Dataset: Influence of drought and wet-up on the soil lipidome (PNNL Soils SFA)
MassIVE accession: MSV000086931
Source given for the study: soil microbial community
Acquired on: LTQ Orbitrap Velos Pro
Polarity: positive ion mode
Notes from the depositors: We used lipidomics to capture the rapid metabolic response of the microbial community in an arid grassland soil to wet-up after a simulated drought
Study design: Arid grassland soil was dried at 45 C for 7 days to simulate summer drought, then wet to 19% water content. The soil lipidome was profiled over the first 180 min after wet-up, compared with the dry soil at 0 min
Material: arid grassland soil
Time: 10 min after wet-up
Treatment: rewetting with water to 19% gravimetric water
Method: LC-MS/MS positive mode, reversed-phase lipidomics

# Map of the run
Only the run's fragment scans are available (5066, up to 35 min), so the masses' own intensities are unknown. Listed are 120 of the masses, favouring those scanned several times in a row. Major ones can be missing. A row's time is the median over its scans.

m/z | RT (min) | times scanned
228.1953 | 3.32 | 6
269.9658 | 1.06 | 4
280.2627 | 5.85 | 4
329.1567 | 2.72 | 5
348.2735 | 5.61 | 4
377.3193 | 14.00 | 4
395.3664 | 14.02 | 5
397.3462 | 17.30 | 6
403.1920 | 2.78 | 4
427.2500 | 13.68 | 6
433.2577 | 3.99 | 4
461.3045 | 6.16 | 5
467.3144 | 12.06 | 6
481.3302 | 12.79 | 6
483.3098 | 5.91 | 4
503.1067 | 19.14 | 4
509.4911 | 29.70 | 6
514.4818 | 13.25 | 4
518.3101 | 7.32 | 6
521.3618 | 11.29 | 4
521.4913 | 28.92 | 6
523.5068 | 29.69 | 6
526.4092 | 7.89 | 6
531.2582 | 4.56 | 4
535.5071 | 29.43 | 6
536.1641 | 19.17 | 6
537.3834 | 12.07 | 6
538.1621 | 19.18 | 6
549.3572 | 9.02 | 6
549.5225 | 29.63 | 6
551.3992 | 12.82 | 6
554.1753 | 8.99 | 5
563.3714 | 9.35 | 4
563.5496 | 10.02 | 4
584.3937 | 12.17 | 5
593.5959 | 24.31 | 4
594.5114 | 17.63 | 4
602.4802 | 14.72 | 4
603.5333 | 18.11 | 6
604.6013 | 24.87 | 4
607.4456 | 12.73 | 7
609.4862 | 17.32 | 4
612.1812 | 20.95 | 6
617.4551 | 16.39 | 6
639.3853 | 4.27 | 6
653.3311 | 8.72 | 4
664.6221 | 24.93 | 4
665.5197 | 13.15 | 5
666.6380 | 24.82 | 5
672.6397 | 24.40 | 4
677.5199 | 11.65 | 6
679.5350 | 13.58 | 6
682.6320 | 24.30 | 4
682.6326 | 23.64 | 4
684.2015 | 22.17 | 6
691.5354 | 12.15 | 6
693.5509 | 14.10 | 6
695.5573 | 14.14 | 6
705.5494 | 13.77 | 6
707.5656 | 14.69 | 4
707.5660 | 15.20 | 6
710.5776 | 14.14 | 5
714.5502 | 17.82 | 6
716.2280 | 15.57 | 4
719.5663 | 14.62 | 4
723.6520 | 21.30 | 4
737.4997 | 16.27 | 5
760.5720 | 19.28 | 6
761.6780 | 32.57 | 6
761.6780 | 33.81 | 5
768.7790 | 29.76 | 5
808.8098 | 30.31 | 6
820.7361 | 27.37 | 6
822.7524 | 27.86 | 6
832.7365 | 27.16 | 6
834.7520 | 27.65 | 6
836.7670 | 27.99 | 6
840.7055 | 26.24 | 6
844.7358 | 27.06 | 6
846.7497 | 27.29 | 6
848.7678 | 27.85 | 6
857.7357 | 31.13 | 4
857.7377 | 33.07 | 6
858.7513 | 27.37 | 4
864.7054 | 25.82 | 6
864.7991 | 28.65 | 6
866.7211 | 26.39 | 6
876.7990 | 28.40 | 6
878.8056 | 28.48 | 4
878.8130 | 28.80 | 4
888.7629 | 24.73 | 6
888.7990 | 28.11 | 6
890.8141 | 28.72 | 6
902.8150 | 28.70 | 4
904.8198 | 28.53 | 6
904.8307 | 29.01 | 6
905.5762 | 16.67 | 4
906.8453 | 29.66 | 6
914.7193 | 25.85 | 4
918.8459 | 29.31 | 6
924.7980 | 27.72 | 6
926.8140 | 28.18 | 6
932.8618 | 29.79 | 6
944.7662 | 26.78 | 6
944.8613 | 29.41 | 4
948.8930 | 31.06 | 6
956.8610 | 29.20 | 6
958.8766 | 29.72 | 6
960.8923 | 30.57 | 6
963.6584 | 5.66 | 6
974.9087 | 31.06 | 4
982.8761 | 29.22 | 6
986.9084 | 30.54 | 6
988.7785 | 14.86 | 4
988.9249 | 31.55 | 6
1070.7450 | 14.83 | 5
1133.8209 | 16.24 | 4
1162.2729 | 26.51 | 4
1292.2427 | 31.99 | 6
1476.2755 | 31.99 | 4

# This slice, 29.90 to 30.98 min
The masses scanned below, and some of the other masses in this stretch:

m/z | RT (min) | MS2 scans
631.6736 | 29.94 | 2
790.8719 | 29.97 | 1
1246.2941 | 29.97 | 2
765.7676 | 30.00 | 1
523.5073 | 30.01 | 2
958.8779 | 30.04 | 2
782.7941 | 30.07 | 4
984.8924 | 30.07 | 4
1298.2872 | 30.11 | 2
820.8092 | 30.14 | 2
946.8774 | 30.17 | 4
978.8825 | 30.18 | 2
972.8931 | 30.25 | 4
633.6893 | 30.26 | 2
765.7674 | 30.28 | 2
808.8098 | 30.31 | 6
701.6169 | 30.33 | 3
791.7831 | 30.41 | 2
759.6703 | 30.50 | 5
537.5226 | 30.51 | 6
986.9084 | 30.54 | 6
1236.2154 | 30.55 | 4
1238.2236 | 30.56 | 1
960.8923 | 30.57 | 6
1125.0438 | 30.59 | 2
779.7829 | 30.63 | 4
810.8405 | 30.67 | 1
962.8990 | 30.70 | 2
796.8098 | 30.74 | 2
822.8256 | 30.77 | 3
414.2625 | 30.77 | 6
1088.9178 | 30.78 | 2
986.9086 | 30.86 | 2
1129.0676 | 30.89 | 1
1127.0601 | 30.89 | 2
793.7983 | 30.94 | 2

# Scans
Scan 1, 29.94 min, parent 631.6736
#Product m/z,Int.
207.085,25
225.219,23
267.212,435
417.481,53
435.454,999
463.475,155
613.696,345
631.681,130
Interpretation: Composition C44H87O+; not identified further. This scan alone may not settle the call. Estimated probability 0.91.
Fragment ions:
  m/z 435.454 C30H59O+

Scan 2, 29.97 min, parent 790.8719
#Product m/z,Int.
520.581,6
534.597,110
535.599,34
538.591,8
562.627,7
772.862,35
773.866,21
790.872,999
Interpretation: [M+H]+ of C54H111NO; a weak lead is N,N-dioctadecyloctadecan-1-amine oxide, CCCCCCCCCCCCCCCCCC[N+]([O-])(CCCCCCCCCCCCCCCCCC)CCCCCCCCCCCCCCCCCC or something close to it. Estimated probability 0.60.
Fragment ions:
  m/z 520.581 C36H74N+
  m/z 534.597 C37H76N+
  m/z 538.591 C36H76NO+
  m/z 562.627 C39H80N+
  m/z 772.862 C54H110N+
  m/z 790.872 C54H112NO+ (precursor)

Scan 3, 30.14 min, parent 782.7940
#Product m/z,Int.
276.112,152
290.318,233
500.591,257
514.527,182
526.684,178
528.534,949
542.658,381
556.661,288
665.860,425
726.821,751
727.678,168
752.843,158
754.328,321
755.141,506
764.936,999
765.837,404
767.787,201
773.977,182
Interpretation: Best ion formula, uncertain: C50H104NO4+. This ion alone may not settle the call.

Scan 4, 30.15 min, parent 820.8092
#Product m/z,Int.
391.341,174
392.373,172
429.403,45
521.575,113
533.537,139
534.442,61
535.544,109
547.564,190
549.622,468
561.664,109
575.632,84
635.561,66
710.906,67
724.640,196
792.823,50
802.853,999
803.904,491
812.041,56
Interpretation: Best ion formula, uncertain: C53H106NO4+. This scan alone may not settle the call.

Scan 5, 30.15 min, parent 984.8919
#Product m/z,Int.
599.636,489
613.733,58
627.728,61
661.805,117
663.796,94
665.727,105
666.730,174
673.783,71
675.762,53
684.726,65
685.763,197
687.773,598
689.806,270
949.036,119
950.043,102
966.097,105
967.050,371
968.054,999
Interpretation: Best ion formula, uncertain: C63H118NO6+.

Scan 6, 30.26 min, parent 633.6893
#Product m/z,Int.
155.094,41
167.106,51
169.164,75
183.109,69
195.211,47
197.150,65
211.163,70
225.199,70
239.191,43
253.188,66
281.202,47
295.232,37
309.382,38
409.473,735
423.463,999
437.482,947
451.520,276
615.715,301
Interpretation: Best ion formula, uncertain: C44H89O+. This scan alone may not settle the call. Some main peaks are unassigned, so the spectrum may be mixed.

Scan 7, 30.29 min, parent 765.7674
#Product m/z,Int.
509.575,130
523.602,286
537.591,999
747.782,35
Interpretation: Best ion formula, uncertain: C50H101O4+. This scan alone may not settle the call. Some main peaks are unassigned, so the spectrum may be mixed.

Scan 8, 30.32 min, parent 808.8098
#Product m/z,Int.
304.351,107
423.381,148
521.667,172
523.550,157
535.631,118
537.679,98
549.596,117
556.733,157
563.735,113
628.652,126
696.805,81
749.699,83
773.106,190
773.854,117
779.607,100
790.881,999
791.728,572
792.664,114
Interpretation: Best ion formula, uncertain: C52H106NO4+. This scan alone may not settle the call.

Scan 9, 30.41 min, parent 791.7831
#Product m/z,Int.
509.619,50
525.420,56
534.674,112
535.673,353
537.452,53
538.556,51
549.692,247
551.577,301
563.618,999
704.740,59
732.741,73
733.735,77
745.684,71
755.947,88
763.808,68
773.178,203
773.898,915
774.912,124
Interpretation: Best ion formula, uncertain: C52H103O4+. This ion alone may not settle the call.

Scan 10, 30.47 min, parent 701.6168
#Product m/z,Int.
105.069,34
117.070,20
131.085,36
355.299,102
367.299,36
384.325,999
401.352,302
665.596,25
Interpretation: [M+H]+ of C44H80N2O4; a weak lead is CCCCCCC(O)CCCCCCCCCCC(=O)NCc1cccc(CNC(=O)CCCCCCCCCCC(O)CCCCCC)c1 or something close to it. Estimated probability 0.53. Class: Fatty Acyls.
Fragment ions:
  m/z 355.299 C25H39O+
  m/z 384.325 C26H42NO+
  m/z 401.352 C26H45N2O+

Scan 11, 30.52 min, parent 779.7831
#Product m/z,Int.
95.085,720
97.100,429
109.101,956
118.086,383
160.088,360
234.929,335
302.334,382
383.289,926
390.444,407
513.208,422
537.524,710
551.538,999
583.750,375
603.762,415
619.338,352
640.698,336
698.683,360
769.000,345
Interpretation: Best ion formula, uncertain: C51H103O4+.

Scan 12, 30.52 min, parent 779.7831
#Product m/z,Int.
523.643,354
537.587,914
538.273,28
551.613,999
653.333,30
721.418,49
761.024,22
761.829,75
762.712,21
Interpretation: Best ion formula, uncertain: C51H103O4+. This scan alone may not settle the call.

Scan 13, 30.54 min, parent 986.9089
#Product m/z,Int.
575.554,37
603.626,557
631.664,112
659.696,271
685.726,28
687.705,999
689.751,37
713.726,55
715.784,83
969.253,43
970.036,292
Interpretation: Best ion formula, uncertain: C63H120NO6+.

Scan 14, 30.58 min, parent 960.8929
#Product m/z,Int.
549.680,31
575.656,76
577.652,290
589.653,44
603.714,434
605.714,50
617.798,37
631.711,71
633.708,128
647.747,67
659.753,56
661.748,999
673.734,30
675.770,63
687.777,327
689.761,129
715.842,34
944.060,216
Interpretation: Best ion formula, uncertain: C61H118NO6+.

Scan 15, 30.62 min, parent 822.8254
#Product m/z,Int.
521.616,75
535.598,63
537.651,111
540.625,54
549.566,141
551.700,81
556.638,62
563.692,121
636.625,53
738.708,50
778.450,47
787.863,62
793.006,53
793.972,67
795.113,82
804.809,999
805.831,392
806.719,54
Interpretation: Best ion formula, uncertain: C53H108NO4+.

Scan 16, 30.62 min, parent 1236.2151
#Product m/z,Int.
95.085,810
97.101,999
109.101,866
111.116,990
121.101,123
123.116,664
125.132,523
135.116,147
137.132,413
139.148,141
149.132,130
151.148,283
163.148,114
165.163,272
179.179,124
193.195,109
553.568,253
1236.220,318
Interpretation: Low-mass fragments fit 165.163 C12H21+, 163.148 C12H19+, 151.148 C11H19+, 149.132 C11H17+, 139.148 C10H19+, 137.132 C10H17+, 135.116 C10H15+, 125.132 C9H17+, 123.116 C9H15+, 121.101 C9H13+, 111.116 C8H15+, 109.101 C8H13+, 97.101 C7H13+, 95.085 C7H11+.

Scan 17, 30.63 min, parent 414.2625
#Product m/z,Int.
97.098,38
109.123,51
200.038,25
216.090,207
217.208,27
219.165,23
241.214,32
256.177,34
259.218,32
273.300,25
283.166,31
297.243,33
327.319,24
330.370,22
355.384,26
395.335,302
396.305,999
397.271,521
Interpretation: Composition C25H36NO4+; not identified further. This scan alone may not settle the call. Some main peaks are unassigned, so the spectrum may be mixed.

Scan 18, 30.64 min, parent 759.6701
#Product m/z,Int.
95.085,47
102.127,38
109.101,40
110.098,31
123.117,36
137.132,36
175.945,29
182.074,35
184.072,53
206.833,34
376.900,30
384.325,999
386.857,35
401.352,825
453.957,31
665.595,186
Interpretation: Candidate ion formulas, none certain: C46H87N4O4+, score 0.12; C44H92N2O5P+, score 0.10.

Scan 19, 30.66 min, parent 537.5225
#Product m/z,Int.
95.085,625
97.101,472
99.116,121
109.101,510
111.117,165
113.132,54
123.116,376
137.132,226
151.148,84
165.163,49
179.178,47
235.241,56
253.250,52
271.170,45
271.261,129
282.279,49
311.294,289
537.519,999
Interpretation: Candidate ion formulas, none certain: C35H69O3+, score 0.82. The first would be C35H68O3 as [M+H]+. Under C35H69O3+: fragment formulas: 311.294 C20H39O2+, 235.241 C17H31+, 165.163 C12H21+, 151.148 C11H19+, 137.132 C10H17+, 123.116 C9H15+, 113.132 C8H17+, 111.117 C8H15+, 109.101 C8H13+, 99.116 C7H15+, 97.101 C7H13+, 95.085 C7H11+.

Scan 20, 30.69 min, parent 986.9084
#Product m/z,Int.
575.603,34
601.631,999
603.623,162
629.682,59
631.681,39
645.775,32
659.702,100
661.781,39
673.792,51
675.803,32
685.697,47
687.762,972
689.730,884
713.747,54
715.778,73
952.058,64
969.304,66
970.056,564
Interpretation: Best ion formula, uncertain: C63H120NO6+.

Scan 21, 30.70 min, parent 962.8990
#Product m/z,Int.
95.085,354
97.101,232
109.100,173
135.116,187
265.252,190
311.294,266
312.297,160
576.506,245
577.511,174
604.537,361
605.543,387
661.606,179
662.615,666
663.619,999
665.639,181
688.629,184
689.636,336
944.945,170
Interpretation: Best ion formula, uncertain: C61H118NO6+. What was isolated is the M+2 isotope of that ion.

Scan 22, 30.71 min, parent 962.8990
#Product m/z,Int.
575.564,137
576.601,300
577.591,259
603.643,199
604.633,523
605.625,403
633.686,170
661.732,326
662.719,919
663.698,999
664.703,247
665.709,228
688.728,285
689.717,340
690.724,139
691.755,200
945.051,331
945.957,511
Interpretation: Best ion formula, uncertain: C61H118NO6+. What was isolated is the M+2 isotope of that ion.

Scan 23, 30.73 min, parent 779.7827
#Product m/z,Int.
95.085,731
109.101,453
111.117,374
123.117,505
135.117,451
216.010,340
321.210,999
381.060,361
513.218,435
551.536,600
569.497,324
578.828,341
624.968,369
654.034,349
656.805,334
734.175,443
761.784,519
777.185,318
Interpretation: Best ion formula, uncertain: C51H103O4+.

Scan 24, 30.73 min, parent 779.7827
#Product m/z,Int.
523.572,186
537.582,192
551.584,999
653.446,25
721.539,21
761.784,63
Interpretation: Best ion formula, uncertain: C51H103O4+. This scan alone may not settle the call. Some main peaks are unassigned, so the spectrum may be mixed.

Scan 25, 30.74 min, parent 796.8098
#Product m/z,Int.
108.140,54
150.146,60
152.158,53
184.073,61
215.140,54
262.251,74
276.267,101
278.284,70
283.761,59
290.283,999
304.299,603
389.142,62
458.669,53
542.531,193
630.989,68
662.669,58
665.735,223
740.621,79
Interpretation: Best ion formula, uncertain: C51H106NO4+. This ion alone may not settle the call. Estimated probability 0.67.
Fragment ions:
  m/z 276.267 C19H34N+
  m/z 278.284 C19H36N+
  m/z 290.283 C20H36N+
  m/z 304.299 C21H38N+

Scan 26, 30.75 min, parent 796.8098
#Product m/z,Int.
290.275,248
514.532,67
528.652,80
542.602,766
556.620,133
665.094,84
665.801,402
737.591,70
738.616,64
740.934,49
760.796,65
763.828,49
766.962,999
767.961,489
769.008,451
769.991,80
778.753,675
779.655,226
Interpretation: Best ion formula, uncertain: C51H106NO4+. This ion alone may not settle the call.

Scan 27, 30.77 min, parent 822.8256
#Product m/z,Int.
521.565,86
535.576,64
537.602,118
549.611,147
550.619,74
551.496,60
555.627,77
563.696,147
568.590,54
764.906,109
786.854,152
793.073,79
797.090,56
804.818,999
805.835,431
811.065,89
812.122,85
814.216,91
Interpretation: Best ion formula, uncertain: C53H108NO4+.

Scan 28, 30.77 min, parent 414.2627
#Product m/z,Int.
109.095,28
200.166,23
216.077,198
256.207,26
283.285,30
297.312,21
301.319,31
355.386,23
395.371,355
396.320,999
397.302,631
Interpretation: Composition C25H36NO4+; not identified further. This scan alone may not settle the call. Some main peaks are unassigned, so the spectrum may be mixed.

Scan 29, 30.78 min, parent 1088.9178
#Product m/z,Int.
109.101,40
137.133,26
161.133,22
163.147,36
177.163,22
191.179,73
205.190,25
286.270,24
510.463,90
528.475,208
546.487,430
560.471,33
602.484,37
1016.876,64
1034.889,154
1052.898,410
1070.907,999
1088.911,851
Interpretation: Neutral losses: H2O to 1070.907, 2 H2O to 1052.898, 3 H2O to 1034.889.

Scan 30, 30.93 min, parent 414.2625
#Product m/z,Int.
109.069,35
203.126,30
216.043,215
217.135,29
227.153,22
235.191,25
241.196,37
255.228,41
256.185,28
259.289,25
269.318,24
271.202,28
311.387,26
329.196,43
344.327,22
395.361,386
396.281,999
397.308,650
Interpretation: Composition C25H36NO4+; not identified further. This scan alone may not settle the call. Some main peaks are unassigned, so the spectrum may be mixed.

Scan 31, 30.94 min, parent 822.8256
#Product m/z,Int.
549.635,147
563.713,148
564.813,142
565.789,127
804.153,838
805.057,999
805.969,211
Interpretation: Best ion formula, uncertain: C53H108NO4+. This scan alone may not settle the call.

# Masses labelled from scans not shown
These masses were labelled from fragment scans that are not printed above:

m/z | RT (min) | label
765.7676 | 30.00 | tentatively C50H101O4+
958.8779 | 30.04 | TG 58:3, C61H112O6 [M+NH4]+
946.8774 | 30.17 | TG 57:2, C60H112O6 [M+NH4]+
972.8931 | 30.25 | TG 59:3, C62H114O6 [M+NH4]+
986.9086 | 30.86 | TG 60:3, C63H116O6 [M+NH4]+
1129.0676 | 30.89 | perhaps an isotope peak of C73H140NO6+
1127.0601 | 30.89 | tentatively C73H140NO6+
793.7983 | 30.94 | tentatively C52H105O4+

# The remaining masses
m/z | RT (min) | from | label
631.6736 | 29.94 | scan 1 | probably C44H87O+
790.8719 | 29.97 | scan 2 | tentatively N,N-dioctadecyloctadecan-1-amine oxide or an isomer, C54H111NO [M+H]+, usually a lab contaminant
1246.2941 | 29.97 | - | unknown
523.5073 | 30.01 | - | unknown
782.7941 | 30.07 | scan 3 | tentatively C50H104NO4+
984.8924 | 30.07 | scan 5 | tentatively C63H118NO6+
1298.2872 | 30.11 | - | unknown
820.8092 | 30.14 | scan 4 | tentatively C53H106NO4+
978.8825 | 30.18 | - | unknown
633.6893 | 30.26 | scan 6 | tentatively C44H89O+ (the spectrum may be mixed)
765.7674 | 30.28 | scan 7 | tentatively C50H101O4+ (the spectrum may be mixed)
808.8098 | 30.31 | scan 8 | tentatively C52H106NO4+
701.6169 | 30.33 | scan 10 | tentatively CCCCCCC(O)CCCCCCCCCCC(=O)NCc1cccc(CNC(=O)CCCCCCCCCCC(O)CCCCCC)c1 or an isomer, C44H80N2O4 [M+H]+, usually a lab contaminant
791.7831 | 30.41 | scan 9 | tentatively C52H103O4+
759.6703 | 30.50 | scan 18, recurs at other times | unknown (perhaps background, or a peak's tail)
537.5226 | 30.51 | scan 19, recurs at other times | unknown (perhaps background, or a peak's tail)
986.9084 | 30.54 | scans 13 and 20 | tentatively C63H120NO6+
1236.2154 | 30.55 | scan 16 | unknown
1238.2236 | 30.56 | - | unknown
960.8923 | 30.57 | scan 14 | tentatively C61H118NO6+
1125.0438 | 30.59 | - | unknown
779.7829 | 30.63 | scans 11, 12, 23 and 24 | tentatively C51H103O4+
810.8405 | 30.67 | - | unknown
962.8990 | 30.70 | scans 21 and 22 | perhaps an isotope peak of C61H118NO6+
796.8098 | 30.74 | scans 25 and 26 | tentatively C51H106NO4+
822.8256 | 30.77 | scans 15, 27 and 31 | tentatively C53H108NO4+
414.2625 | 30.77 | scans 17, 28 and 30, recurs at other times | probably C25H36NO4+ (the spectrum may be mixed) (perhaps background, or a peak's tail)
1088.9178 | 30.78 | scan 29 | unknown